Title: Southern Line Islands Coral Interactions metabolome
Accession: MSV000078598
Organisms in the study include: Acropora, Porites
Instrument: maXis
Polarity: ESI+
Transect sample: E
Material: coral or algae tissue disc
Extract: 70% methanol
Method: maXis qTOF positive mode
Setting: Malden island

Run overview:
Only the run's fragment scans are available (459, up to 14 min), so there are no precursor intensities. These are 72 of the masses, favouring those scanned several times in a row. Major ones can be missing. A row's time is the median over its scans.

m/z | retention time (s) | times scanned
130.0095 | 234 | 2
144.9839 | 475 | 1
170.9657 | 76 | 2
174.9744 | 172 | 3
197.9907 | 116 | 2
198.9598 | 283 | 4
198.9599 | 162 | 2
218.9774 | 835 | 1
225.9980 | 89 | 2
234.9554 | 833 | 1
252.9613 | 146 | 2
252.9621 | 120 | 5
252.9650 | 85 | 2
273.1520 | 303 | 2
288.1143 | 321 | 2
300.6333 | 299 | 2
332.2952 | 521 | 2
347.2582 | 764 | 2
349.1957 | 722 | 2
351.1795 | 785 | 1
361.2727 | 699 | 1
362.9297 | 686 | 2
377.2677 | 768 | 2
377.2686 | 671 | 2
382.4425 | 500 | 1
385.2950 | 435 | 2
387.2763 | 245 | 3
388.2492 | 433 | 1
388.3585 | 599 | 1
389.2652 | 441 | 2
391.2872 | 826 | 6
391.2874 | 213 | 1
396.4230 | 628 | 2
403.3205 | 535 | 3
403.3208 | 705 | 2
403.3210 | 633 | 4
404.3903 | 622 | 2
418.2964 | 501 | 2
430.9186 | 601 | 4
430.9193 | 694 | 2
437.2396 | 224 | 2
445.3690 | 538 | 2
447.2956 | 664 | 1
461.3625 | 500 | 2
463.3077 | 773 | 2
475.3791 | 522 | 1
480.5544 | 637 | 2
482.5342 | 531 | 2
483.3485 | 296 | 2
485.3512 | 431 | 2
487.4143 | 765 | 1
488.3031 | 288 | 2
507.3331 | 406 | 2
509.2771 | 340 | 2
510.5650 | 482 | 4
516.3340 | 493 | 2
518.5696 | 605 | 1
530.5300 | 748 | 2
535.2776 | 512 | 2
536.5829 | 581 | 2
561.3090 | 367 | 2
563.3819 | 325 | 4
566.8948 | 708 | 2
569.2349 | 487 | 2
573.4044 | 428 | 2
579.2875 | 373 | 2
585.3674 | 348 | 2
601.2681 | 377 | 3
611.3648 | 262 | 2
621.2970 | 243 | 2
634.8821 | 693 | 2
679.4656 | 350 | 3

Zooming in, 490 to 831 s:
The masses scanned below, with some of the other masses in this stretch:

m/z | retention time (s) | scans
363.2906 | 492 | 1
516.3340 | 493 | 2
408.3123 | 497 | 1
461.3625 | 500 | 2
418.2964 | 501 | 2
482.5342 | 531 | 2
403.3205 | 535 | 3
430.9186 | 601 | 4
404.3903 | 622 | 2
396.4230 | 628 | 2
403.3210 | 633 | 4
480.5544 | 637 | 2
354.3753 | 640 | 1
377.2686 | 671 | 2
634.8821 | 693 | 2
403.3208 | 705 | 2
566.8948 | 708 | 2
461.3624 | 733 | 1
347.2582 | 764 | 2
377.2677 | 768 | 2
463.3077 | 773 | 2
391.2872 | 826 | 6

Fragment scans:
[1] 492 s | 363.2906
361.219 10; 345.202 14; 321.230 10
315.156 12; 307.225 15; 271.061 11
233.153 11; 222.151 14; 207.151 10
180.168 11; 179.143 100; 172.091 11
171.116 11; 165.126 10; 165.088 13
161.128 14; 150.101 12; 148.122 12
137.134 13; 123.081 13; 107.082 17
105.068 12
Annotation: Tentative composition C23H39O3+.

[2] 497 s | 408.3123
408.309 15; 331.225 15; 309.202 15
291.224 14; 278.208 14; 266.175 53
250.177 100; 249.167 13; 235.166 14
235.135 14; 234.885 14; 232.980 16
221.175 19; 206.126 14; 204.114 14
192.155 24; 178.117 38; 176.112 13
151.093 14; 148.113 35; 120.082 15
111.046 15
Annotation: Tentative composition C24H42NO4+. A better scan would help confirm this.

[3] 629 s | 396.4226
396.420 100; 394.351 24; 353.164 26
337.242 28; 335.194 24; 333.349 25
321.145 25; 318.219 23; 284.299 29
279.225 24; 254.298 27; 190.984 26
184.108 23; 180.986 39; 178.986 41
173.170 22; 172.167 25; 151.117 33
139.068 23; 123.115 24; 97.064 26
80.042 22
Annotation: Tentative composition C26H54NO+. The call may need more than this one scan. Much of the strong signal is not assigned to this ion.

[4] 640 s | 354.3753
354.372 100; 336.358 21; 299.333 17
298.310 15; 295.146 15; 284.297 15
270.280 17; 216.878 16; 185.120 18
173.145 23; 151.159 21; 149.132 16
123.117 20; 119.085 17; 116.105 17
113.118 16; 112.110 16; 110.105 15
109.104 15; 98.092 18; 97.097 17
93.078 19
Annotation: Tentative composition C23H48NO+. The call may need more than this one scan. Much of the strong signal is not assigned to this ion.

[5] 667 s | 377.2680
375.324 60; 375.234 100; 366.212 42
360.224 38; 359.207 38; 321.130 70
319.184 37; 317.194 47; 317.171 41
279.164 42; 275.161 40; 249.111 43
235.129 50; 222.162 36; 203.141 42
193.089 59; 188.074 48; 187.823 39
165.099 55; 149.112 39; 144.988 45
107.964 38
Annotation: Tentative composition C23H37O4+. Much of the strong signal is not assigned to this ion.

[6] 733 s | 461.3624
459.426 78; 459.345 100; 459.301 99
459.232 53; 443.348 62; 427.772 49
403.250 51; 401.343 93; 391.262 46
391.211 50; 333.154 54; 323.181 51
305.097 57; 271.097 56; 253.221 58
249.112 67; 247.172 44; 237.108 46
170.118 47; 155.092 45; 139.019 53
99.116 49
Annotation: Tentative composition C29H49O4+. Much of the strong signal is not assigned to this ion.

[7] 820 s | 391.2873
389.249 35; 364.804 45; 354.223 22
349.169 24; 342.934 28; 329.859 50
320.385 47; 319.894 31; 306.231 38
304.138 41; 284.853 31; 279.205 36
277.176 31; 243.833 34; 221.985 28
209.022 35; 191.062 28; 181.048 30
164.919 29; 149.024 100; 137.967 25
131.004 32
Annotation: Tentative composition C24H39O4+. A better scan would help confirm this. Much of the strong signal is not assigned to this ion.

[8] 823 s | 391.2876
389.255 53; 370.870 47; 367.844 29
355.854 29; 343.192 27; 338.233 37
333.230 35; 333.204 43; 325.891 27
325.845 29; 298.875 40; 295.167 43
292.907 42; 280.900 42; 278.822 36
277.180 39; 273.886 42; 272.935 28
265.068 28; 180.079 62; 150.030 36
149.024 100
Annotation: Tentative composition C24H39O4+. A better scan would help confirm this. Much of the strong signal is not assigned to this ion.

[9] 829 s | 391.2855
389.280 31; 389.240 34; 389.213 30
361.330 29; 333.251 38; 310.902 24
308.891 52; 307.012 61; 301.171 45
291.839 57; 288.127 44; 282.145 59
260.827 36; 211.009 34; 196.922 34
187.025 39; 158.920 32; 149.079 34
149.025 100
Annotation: Tentative composition C24H39O4+. A better scan would help confirm this. Much of the strong signal is not assigned to this ion.

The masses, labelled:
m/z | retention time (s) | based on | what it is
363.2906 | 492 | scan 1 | tentatively C23H39O3+
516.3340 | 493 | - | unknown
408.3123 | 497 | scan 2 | tentatively C24H42NO4+
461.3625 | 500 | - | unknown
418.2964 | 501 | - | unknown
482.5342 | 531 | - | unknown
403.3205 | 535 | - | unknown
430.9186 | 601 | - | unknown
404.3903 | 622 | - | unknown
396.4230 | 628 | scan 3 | tentatively C26H54NO+ (the spectrum may be mixed)
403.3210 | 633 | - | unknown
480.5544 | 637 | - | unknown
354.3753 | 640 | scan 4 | tentatively C23H48NO+ (the spectrum may be mixed)
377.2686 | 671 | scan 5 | tentatively C23H37O4+ (the spectrum may be mixed)
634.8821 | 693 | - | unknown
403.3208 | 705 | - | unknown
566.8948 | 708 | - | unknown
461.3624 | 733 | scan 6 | tentatively C29H49O4+ (the spectrum may be mixed)
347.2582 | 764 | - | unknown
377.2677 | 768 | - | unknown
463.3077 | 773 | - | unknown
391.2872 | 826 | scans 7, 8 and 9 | tentatively C24H39O4+ (the spectrum may be mixed)